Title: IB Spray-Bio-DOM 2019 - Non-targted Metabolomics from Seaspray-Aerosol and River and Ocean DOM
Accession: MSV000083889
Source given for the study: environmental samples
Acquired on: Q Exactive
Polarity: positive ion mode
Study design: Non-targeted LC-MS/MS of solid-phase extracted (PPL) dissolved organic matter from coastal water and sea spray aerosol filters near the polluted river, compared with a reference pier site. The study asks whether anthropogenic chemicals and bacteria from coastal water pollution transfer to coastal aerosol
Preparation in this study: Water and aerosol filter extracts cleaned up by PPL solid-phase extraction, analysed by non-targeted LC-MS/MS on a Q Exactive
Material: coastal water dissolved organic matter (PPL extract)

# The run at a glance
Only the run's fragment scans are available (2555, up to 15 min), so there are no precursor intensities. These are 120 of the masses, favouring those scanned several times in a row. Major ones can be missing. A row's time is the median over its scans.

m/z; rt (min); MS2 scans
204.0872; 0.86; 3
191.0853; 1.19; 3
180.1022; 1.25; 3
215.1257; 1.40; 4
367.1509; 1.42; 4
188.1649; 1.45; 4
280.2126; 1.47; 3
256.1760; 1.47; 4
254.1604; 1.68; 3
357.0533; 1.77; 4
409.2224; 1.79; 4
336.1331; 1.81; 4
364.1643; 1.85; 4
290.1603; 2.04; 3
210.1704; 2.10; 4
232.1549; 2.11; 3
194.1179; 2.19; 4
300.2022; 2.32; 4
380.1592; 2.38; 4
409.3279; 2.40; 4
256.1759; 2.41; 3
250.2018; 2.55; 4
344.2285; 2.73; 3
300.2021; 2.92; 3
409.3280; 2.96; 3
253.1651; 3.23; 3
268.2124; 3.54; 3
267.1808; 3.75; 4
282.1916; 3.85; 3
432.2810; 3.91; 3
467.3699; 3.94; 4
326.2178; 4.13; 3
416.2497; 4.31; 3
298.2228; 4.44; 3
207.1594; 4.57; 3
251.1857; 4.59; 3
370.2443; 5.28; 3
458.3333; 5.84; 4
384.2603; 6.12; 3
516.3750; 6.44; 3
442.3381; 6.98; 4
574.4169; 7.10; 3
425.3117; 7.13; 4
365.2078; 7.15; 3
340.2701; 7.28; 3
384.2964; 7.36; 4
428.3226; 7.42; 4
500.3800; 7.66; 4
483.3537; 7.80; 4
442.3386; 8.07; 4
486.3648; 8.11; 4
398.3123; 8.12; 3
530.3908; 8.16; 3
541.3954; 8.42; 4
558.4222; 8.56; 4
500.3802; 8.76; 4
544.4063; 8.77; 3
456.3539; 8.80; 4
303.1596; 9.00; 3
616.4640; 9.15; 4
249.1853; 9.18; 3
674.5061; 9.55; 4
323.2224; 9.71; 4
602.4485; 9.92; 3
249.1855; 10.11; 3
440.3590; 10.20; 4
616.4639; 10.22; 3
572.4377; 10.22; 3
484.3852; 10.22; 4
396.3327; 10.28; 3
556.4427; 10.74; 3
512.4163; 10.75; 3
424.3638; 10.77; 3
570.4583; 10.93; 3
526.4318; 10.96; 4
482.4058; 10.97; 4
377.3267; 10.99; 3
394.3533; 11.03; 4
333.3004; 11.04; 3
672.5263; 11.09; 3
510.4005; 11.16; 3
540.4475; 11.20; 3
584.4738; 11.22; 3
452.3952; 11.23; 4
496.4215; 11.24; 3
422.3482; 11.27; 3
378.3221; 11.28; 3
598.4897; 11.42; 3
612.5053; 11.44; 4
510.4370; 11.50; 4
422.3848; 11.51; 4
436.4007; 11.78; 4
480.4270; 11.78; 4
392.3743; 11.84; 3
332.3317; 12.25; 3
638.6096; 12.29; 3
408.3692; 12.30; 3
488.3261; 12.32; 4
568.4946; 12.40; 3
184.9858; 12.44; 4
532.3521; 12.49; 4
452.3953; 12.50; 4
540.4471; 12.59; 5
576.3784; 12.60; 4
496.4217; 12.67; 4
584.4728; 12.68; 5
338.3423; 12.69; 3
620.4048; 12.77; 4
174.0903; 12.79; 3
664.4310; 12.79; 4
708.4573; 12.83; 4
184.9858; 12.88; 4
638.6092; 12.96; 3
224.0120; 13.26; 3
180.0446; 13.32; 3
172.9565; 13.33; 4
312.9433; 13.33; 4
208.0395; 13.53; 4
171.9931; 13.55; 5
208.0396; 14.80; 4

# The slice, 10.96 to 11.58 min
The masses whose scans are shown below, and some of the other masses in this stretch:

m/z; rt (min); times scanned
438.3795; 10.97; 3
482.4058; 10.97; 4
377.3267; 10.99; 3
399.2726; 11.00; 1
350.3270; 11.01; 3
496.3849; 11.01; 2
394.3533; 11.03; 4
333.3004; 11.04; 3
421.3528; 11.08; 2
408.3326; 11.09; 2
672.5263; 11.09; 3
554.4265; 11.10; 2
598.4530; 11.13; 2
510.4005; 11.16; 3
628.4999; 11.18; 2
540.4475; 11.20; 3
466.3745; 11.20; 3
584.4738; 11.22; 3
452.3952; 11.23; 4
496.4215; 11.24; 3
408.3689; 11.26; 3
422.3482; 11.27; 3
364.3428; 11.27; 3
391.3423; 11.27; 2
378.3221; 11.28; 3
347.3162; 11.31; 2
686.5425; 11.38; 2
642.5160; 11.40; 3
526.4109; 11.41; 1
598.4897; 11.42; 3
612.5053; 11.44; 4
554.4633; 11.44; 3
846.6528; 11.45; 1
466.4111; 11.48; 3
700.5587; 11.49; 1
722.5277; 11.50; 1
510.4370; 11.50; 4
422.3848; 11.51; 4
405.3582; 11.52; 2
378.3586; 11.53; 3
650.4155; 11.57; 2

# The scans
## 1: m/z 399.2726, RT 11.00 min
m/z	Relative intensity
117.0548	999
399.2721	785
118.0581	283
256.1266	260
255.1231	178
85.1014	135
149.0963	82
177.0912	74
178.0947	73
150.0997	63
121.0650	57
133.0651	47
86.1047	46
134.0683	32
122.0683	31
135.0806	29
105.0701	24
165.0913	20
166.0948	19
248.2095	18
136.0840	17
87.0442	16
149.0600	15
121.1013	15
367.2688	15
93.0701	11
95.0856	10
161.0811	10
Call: C20H40NaO6+; most likely C20H40O6 as [M+Na]+. No structure assigned. Confidence 0.91. Class: Carboxylic acids and derivatives. Another ion of the same compound would help confirm this.
Peaks: 85.1014 C6H13+ | 117.0548 C5H9O3+ | 121.0650 C8H9O+ | 133.0651 C9H9O+ | 149.0963 C10H13O+ | 177.0912 C11H13O2+ | 399.2721 C20H40NaO6+ precursor

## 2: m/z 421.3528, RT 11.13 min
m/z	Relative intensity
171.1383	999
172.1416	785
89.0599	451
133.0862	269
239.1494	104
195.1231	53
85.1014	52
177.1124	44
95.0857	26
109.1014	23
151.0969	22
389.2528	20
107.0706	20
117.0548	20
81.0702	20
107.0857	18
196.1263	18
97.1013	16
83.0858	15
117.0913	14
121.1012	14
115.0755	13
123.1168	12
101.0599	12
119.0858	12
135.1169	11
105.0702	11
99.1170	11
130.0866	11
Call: C23H49O6+; most likely C23H48O6 as [M+H]+. No structure assigned. Confidence 0.75.
Peaks: 85.1014 C6H13+ | 171.1383 C10H19O2+ | 195.1231 C8H19O5+ | 239.1494 C10H23O6+ loss of C13H26
Chance of each structure for C23H48O6 [M+H]+: 2-[2-[2-[2-(2-tridecoxyethoxy)ethoxy]ethoxy]ethoxy]ethanol, CCCCCCCCCCCCCOCCOCCOCCOCCOCCO, p=26% | not listed, p=74%

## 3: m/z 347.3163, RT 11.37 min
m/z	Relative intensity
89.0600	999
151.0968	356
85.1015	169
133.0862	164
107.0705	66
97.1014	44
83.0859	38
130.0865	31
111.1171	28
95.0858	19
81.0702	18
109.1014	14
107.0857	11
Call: [M+H]+ of C20H42O4; probably 2-[2-(2-tetradecoxyethoxy)ethoxy]ethanol, CCCCCCCCCCCCCCOCCOCCOCCO or a near isomer. Confidence 0.72. Class: Organooxygen compounds.
Peaks: 85.1015 C6H13+ | 97.1014 C7H13+ | 107.0705 C4H11O3+ | 151.0968 C6H15O4+ loss of C14H28

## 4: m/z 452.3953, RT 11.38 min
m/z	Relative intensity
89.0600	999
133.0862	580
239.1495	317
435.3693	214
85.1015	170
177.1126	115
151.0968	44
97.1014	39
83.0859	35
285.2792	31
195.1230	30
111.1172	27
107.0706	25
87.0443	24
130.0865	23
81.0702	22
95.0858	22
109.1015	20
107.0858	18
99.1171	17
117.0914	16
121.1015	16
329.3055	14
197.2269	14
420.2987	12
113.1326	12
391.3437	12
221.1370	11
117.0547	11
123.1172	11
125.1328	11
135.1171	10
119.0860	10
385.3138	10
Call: Tentatively CCCCCCCCCCCCCCOCCOCCOCCOCCOCCO or a related isomer (C24H50O6, [M+NH4]+). Confidence 0.52. Class: Organooxygen compounds.
Peaks: 85.1015 C6H13+ | 151.0968 C6H15O4+ | 239.1495 C10H23O6+ | 435.3693 C24H51O6+ loss of NH3
Chance of each structure for C24H50O6 [M+NH4]+: CCCCCCCCCCCCCCOCCOCCOCCOCCOCCO, p=42% | not listed, p=58%

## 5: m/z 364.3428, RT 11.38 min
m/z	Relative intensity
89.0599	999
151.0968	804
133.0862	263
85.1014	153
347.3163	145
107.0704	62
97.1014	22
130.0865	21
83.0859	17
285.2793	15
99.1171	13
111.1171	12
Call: Elutes with scan 3, and the two masses fit one molecule, C20H42O4, as [M+H]+ there and [M+NH4]+ here. Tentatively 2-[2-(2-tetradecoxyethoxy)ethoxy]ethanol, CCCCCCCCCCCCCCOCCOCCOCCO or a related isomer (C20H42O4, [M+NH4]+). Confidence 0.53.
Peaks: 85.1014 C6H13+ | 107.0704 C4H11O3+ | 151.0968 C6H15O4+ | 347.3163 C20H43O4+ loss of NH3
Chance of each structure for C20H42O4 [M+NH4]+: 2-[2-(2-tetradecoxyethoxy)ethoxy]ethanol, CCCCCCCCCCCCCCOCCOCCOCCO, p=45% | not listed, p=55%

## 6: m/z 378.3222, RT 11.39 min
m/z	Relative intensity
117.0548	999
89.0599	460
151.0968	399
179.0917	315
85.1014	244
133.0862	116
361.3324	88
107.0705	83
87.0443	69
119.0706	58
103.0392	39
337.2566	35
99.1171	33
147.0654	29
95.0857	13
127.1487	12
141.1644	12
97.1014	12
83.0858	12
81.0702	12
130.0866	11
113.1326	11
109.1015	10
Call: Tentatively methyl 2-[2-(2-tridecoxyethoxy)ethoxy]acetate, CCCCCCCCCCCCCOCCOCCOCC(=O)OC or a related isomer (C20H40O5, [M+NH4]+). Confidence 0.51.
Peaks: 85.1014 C6H13+ | 87.0443 C4H7O2+ | 107.0705 C4H11O3+ | 117.0548 C5H9O3+ | 119.0706 C5H11O3+ | 151.0968 C6H15O4+ | 179.0917 C7H15O5+ loss of C13H29N

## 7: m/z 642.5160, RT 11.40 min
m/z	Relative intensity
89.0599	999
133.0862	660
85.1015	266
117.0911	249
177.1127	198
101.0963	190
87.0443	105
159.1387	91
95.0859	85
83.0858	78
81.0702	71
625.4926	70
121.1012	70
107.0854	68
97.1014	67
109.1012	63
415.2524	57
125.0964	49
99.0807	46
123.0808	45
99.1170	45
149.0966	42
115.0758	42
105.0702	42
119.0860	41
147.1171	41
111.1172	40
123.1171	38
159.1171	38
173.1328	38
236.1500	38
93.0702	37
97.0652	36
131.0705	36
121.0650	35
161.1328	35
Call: C33H72NO10+; most likely C33H68O10 as [M+NH4]+. No structure assigned. Confidence 0.96.
Peaks: 81.0702 C6H9+ | 83.0858 C6H11+ | 85.1015 C6H13+ | 87.0443 C4H7O2+ | 89.0599 C4H9O2+ | 95.0859 C7H11+ | 97.1014 C7H13+ | 99.0807 C6H11O+ | 99.1170 C7H15+ | 101.0963 C6H13O+ | 105.0702 C8H9+ | 107.0854 C8H11+ | 109.1012 C8H13+ | 115.0758 C6H11O2+ | 117.0911 C6H13O2+ | 119.0860 C9H11+ | 121.1012 C9H13+ | 123.0808 C8H11O+ | 125.0964 C8H13O+ | 147.1171 C11H15+ | 149.0966 C10H13O+ | 159.1387 C9H19O2+ | 177.1127 C8H17O4+
Chance of each structure for C33H68O10 [M+NH4]+: CCCCCCCCCCCCCCCOCCOCCOCCOCCOCCOCCOCCOCCOCCO, p=48% | not listed, p=52%

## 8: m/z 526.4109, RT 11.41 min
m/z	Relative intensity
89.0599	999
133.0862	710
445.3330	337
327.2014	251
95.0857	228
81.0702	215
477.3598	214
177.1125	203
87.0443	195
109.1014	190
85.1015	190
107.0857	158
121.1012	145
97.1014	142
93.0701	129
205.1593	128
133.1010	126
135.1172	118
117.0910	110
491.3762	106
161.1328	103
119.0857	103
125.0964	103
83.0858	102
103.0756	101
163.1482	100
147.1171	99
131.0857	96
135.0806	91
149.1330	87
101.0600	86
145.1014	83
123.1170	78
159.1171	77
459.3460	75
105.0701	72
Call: Best ion formula, uncertain: C30H56NO6+. Confidence 0.84.
Peaks: 81.0702 C6H9+ | 83.0858 C6H11+ | 85.1015 C6H13+ | 87.0443 C4H7O2+ | 93.0701 C7H9+ | 95.0857 C7H11+ | 97.1014 C7H13+ | 101.0600 C5H9O2+ | 103.0756 C5H11O2+ | 105.0701 C8H9+ | 107.0857 C8H11+ | 109.1014 C8H13+ | 117.0910 C6H13O2+ | 119.0857 C9H11+ | 121.1012 C9H13+ | 123.1170 C9H15+ | 125.0964 C8H13O+ | 131.0857 C10H11+ | 135.0806 C9H11O+ | 135.1172 C10H15+ | 145.1014 C11H13+ | 147.1171 C11H15+ | 149.1330 C11H17+ | 159.1171 C12H15+ | 161.1328 C12H17+ | 163.1482 C12H19+ | 205.1593 C14H21O+ | 445.3330 C28H45O4+ | 477.3598 C29H49O5+

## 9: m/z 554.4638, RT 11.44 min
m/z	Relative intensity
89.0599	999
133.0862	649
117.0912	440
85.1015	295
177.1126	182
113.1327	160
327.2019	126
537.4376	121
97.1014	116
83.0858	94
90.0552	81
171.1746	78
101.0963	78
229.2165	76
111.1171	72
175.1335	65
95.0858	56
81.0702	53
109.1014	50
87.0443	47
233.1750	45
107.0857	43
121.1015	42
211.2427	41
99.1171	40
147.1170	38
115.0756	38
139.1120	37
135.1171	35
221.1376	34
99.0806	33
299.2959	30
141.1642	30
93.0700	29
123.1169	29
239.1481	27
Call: Composition C29H64NO8+; not identified further. Confidence 0.99. Class: Organooxygen compounds.
Peaks: 81.0702 C6H9+ | 83.0858 C6H11+ | 85.1015 C6H13+ | 87.0443 C4H7O2+ | 95.0858 C7H11+ | 97.1014 C7H13+ | 101.0963 C6H13O+ | 107.0857 C8H11+ | 109.1014 C8H13+ | 111.1171 C8H15+ | 113.1327 C8H17+ | 117.0912 C6H13O2+ | 121.1015 C9H13+ | 171.1746 C11H23O+ | 175.1335 C9H19O3+ | 211.2427 C15H31+ | 229.2165 C14H29O2+ | 233.1750 C12H25O4+ | 327.2019 C14H31O8+ | 537.4376 C29H61O8+ loss of NH3

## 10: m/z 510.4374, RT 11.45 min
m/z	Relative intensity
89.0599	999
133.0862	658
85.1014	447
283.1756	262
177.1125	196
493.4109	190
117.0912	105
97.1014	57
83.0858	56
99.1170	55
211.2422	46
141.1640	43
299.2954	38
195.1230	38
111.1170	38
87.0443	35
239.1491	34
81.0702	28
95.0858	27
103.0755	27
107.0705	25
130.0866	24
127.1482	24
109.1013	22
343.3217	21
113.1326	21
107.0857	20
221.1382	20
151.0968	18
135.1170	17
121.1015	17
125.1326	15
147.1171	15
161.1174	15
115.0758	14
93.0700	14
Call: C27H60NO7+; most likely C27H56O7 as [M+NH4]+. No structure assigned. Confidence 0.98. Class: Organooxygen compounds.
Peaks: 83.0858 C6H11+ | 85.1014 C6H13+ | 97.1014 C7H13+ | 99.1170 C7H15+ | 117.0912 C6H13O2+ | 141.1640 C10H21+ | 211.2422 C15H31+ | 283.1756 C12H27O7+ | 493.4109 C27H57O7+ loss of NH3
Chance of each structure for C27H56O7 [M+NH4]+: CCCCCCCCCCCCCCCOCCOCCOCCOCCOCCOCCO, p=50% | not listed, p=50%

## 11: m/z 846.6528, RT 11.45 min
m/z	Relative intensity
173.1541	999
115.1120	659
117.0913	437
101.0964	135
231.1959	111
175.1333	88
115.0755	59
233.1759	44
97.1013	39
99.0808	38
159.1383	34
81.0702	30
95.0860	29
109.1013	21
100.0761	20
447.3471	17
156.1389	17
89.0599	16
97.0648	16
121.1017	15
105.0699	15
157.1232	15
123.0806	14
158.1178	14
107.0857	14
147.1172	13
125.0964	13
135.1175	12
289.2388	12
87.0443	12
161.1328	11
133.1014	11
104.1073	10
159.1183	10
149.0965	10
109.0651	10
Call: C43H92NO14+; most likely C43H88O14 as [M+NH4]+. No structure assigned. Confidence 0.84. Class: Organooxygen compounds.
Peaks: 101.0964 C6H13O+ | 115.0755 C6H11O2+ | 115.1120 C7H15O+ | 117.0913 C6H13O2+ | 173.1541 C10H21O2+ | 175.1333 C9H19O3+ | 231.1959 C13H27O3+ | 233.1759 C12H25O4+
Chance of each structure for C43H88O14 [M+NH4]+: CCCCOCC(C)OCC(C)OCC(C)OCC(C)OCC(C)OCC(C)OCC(C)OCC(C)OCC(C)OCC(C)OCC(C)OCC(C)OCC(C)O (in silico), p=17% | CCCCOC(C)COC(C)COC(C)COC(C)COC(C)COC(C)COC(C)COC(C)COC(C)COC(C)COC(C)COC(C)COC(C)CO, p=9% | not listed, p=74%

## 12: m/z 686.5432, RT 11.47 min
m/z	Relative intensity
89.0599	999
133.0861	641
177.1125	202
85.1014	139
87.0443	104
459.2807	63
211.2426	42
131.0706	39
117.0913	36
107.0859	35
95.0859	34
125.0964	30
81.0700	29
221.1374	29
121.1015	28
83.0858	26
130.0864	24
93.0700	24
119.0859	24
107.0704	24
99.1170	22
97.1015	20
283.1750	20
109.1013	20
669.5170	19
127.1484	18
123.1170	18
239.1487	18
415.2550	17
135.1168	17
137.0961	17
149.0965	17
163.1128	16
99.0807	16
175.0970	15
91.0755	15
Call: Tentatively CCCCCCCCCCCCCCCOCCOCCOCCOCCOCCOCCOCCOCCOCCOCCO or a related isomer (C35H72O11, [M+NH4]+). Confidence 0.61. Class: Organooxygen compounds.
Peaks: 85.1014 C6H13+ | 87.0443 C4H7O2+ | 89.0599 C4H9O2+ | 177.1125 C8H17O4+ | 211.2426 C15H31+ | 459.2807 C20H43O11+

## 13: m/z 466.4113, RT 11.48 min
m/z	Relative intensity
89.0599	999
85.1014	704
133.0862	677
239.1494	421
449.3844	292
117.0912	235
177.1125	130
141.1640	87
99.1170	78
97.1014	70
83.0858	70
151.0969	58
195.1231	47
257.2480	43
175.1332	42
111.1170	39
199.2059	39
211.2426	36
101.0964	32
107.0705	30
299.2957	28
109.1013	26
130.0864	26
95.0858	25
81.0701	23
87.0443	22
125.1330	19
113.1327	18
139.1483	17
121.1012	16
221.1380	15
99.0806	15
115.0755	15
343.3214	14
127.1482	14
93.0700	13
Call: Tentatively CCCCCCCCCCCCCCCOCCOCCOCCOCCOCCO or a related isomer (C25H52O6, [M+NH4]+). Confidence 0.52. Class: Organooxygen compounds.
Peaks: 83.0858 C6H11+ | 85.1014 C6H13+ | 97.1014 C7H13+ | 99.1170 C7H15+ | 117.0912 C6H13O2+ | 141.1640 C10H21+ | 151.0969 C6H15O4+ | 175.1332 C9H19O3+ | 195.1231 C8H19O5+ | 239.1494 C10H23O6+ | 449.3844 C25H53O6+ loss of NH3

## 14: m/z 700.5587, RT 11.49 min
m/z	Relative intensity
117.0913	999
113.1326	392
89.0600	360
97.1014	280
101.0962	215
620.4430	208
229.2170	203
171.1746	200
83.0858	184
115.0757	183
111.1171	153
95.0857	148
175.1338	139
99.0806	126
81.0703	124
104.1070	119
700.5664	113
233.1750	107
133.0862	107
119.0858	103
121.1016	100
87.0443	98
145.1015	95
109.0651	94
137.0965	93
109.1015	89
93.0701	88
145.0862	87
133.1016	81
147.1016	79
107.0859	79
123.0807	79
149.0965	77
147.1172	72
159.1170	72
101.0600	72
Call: Tentatively CCCCCCCCCCCCOCC(C)OCC(C)OCC(C)OCC(C)OCCOCCOCCOCCOCCOCCO or a related isomer (C36H74O11, [M+NH4]+). Confidence 0.50. Class: Organooxygen compounds.
Peaks: 81.0703 C6H9+ | 83.0858 C6H11+ | 87.0443 C4H7O2+ | 89.0600 C4H9O2+ | 93.0701 C7H9+ | 95.0857 C7H11+ | 97.1014 C7H13+ | 99.0806 C6H11O+ | 101.0600 C5H9O2+ | 101.0962 C6H13O+ | 107.0859 C8H11+ | 109.0651 C7H9O+ | 109.1015 C8H13+ | 111.1171 C8H15+ | 113.1326 C8H17+ | 115.0757 C6H11O2+ | 117.0913 C6H13O2+ | 119.0858 C9H11+ | 121.1016 C9H13+ | 123.0807 C8H11O+ | 137.0965 C9H13O+ | 145.0862 C7H13O3+ | 145.1015 C11H13+ | 147.1016 C7H15O3+ | 147.1172 C11H15+ | 149.0965 C10H13O+ | 159.1170 C12H15+ | 171.1746 C11H23O+ | 175.1338 C9H19O3+ | 229.2170 C14H29O2+ | 233.1750 C12H25O4+ | 700.5664 C36H78NO11+ precursor

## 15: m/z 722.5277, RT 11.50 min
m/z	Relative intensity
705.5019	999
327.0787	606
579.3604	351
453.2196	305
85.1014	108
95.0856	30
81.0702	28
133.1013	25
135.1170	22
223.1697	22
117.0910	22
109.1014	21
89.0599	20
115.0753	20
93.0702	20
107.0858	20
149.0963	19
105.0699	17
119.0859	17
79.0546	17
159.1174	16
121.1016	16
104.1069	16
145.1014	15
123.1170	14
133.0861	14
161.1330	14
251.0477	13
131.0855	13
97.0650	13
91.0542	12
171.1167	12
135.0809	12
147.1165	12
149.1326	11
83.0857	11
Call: Best ion formula, uncertain: C45H73NO4P+. Confidence 0.51.
Peaks: 85.1014 C6H13+ | 327.0787 C18H16O4P+ | 453.2196 C27H34O4P+ | 579.3604 C36H52O4P+ loss of C9H21N | 705.5019 C45H70O4P+ loss of NH3
Chance of each structure for C45H69O4P [M+NH4]+: tris(4-nonylphenyl) phosphate, CCCCCCCCCc1ccc(OP(=O)(Oc2ccc(CCCCCCCCC)cc2)Oc2ccc(CCCCCCCCC)cc2)cc1, p=20% | tris(2-nonylphenyl) phosphate, CCCCCCCCCc1ccccc1OP(=O)(Oc1ccccc1CCCCCCCCC)Oc1ccccc1CCCCCCCCC, p=5% | (3-nonylphenyl) bis(4-nonylphenyl) phosphate, CCCCCCCCCc1ccc(OP(=O)(Oc2ccc(CCCCCCCCC)cc2)Oc2cccc(CCCCCCCCC)c2)cc1, p=3% | CC(C)CCCCCCc1ccc(OP(=O)(Oc2ccc(CCCCCCC(C)C)cc2)Oc2ccc(CCCCCCC(C)C)cc2)cc1 (in silico), p=3% | not listed, p=69%

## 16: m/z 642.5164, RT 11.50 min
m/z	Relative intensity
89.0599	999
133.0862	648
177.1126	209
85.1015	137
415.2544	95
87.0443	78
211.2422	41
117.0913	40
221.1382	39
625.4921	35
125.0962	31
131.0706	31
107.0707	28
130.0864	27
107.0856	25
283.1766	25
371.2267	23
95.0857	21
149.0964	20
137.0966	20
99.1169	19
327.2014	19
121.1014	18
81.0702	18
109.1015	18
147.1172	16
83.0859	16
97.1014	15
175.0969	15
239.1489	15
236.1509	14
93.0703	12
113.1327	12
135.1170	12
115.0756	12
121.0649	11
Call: Tentatively CCCCCCCCCCCCCCCOCCOCCOCCOCCOCCOCCOCCOCCOCCO or a related isomer (C33H68O10, [M+NH4]+). Confidence 0.50.
Peaks: 85.1015 C6H13+ | 87.0443 C4H7O2+ | 89.0599 C4H9O2+ | 117.0913 C6H13O2+ | 177.1126 C8H17O4+ | 211.2422 C15H31+ | 415.2544 C18H39O10+

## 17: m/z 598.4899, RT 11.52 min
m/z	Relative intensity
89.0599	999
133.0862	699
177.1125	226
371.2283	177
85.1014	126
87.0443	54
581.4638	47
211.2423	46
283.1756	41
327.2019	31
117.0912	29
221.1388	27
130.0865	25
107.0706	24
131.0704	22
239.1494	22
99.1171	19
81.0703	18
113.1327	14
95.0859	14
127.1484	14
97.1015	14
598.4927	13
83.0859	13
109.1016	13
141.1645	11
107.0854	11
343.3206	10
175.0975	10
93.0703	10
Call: Tentatively CCCCCCCCCCCCCCCOCCOCCOCCOCCOCCOCCOCCOCCO or a related isomer (C31H64O9, [M+NH4]+). Confidence 0.68. Class: Organooxygen compounds.
Peaks: 85.1014 C6H13+ | 87.0443 C4H7O2+ | 211.2423 C15H31+ | 283.1756 C12H27O7+ | 371.2283 C16H35O9+ | 581.4638 C31H65O9+ loss of NH3 | 598.4927 C31H68NO9+ precursor

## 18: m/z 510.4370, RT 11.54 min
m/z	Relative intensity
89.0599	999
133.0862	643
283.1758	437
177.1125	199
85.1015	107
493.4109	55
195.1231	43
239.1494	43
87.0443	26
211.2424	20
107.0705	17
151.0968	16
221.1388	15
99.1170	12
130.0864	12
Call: C27H60NO7+; most likely C27H56O7 as [M+NH4]+. No structure assigned. Confidence 0.98. Class: Organooxygen compounds.
Peaks: 85.1015 C6H13+ | 195.1231 C8H19O5+ | 239.1494 C10H23O6+ | 283.1758 C12H27O7+ | 493.4109 C27H57O7+ loss of NH3
Chance of each structure for C27H56O7 [M+NH4]+: CCCCCCCCCCCCCCCOCCOCCOCCOCCOCCOCCO, p=50% | not listed, p=50%

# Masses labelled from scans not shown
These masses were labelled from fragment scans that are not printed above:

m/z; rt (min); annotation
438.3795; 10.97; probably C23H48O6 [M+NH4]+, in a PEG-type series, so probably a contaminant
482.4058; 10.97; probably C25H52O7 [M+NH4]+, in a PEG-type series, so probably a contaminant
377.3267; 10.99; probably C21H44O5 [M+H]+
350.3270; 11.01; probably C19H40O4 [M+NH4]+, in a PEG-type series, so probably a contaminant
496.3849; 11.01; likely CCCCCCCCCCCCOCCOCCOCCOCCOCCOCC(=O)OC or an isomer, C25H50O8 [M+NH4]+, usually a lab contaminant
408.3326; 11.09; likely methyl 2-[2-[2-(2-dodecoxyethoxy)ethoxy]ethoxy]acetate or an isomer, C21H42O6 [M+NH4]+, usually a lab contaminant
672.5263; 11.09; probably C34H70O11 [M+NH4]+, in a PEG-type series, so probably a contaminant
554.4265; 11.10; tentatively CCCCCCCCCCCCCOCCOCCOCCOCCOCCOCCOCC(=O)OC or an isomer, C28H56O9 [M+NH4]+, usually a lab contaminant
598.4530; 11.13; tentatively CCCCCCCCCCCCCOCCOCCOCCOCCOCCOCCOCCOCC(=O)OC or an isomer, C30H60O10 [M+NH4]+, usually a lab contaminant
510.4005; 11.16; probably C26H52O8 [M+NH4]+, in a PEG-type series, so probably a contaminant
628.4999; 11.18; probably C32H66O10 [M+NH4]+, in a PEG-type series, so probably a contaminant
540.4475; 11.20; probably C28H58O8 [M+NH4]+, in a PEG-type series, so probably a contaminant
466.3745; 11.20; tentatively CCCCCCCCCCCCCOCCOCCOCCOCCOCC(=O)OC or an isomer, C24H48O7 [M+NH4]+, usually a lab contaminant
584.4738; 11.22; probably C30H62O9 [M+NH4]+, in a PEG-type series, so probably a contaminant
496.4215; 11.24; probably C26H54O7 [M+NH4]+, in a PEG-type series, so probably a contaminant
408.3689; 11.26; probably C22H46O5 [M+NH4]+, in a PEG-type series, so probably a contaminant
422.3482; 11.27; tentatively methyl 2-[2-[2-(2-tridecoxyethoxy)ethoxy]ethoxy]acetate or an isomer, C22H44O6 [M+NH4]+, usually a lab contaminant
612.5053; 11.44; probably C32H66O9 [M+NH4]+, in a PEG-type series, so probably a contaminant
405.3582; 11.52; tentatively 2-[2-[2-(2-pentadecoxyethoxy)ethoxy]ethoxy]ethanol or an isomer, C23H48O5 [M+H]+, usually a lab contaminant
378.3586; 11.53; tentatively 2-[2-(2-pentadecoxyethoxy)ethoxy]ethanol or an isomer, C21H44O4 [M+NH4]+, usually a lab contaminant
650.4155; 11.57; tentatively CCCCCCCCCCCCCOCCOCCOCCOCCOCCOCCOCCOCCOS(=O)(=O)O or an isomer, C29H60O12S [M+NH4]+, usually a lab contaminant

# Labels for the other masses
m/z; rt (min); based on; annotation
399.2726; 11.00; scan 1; probably C20H40O6 [M+Na]+
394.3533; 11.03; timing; probably [M+NH4]+ of the molecule that gives 377.3267 (C21H44O5)
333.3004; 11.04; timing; probably [M+H]+ of the molecule that gives 350.3270 (C19H40O4), in a PEG-type series, so probably a contaminant
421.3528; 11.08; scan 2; probably C23H48O6 [M+H]+
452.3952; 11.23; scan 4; tentatively CCCCCCCCCCCCCCOCCOCCOCCOCCOCCO or an isomer, C24H50O6 [M+NH4]+, usually a lab contaminant
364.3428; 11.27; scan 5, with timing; probably [M+NH4]+ of the molecule that gives 347.3162 (likely 2-[2-(2-tetradecoxyethoxy)ethoxy]ethanol or an isomer), usually a lab contaminant
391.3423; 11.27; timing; probably [M+H]+ of the molecule that gives 408.3689 (C22H46O5), in a PEG-type series, so probably a contaminant
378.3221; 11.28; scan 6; tentatively methyl 2-[2-(2-tridecoxyethoxy)ethoxy]acetate or an isomer, C20H40O5 [M+NH4]+, usually a lab contaminant
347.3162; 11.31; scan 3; likely 2-[2-(2-tetradecoxyethoxy)ethoxy]ethanol or an isomer, C20H42O4 [M+H]+, usually a lab contaminant
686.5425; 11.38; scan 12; tentatively CCCCCCCCCCCCCCCOCCOCCOCCOCCOCCOCCOCCOCCOCCOCCO or an isomer, C35H72O11 [M+NH4]+, usually a lab contaminant
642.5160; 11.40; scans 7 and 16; tentatively CCCCCCCCCCCCCCCOCCOCCOCCOCCOCCOCCOCCOCCOCCO or an isomer, C33H68O10 [M+NH4]+, usually a lab contaminant
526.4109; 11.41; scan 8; tentatively C30H56NO6+
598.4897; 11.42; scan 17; tentatively CCCCCCCCCCCCCCCOCCOCCOCCOCCOCCOCCOCCOCCO or an isomer, C31H64O9 [M+NH4]+, usually a lab contaminant
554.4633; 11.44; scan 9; C29H64NO8+, in a PEG-type series, so probably a contaminant
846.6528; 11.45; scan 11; probably C43H88O14 [M+NH4]+
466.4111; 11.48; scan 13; tentatively CCCCCCCCCCCCCCCOCCOCCOCCOCCOCCO or an isomer, C25H52O6 [M+NH4]+, usually a lab contaminant
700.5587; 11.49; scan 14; tentatively CCCCCCCCCCCCOCC(C)OCC(C)OCC(C)OCC(C)OCCOCCOCCOCCOCCOCCO or an isomer, C36H74O11 [M+NH4]+, usually a lab contaminant
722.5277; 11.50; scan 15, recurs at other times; tentatively C45H73NO4P+ (perhaps background, or a peak's tail)
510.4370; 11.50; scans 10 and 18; probably C27H56O7 [M+NH4]+, in a PEG-type series, so probably a contaminant
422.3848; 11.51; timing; probably [M+NH4]+ of the molecule that gives 405.3582 (C23H48O5), usually a lab contaminant

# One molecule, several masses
- At 10.99 min, 2 masses probably come from one molecule, C21H44O5: 377.3267 [M+H]+ and 394.3533 [M+NH4]+.
- At 11.01 min, 2 masses probably come from one molecule, C19H40O4, in a PEG-type series, so probably a contaminant: 350.3270 [M+NH4]+ and 333.3004 [M+H]+.
- At 11.26 min, 2 masses probably come from one molecule, C22H46O5, in a PEG-type series, so probably a contaminant: 408.3689 [M+NH4]+ and 391.3423 [M+H]+.
- At 11.31 min, 2 masses probably come from one molecule, likely 2-[2-(2-tetradecoxyethoxy)ethoxy]ethanol or an isomer (C20H42O4), usually a lab contaminant: 347.3162 [M+H]+ and 364.3428 [M+NH4]+.
- At 11.52 min, 2 masses probably come from one molecule, tentatively 2-[2-[2-(2-pentadecoxyethoxy)ethoxy]ethoxy]ethanol or an isomer (C23H48O5), usually a lab contaminant: 405.3582 [M+H]+ and 422.3848 [M+NH4]+.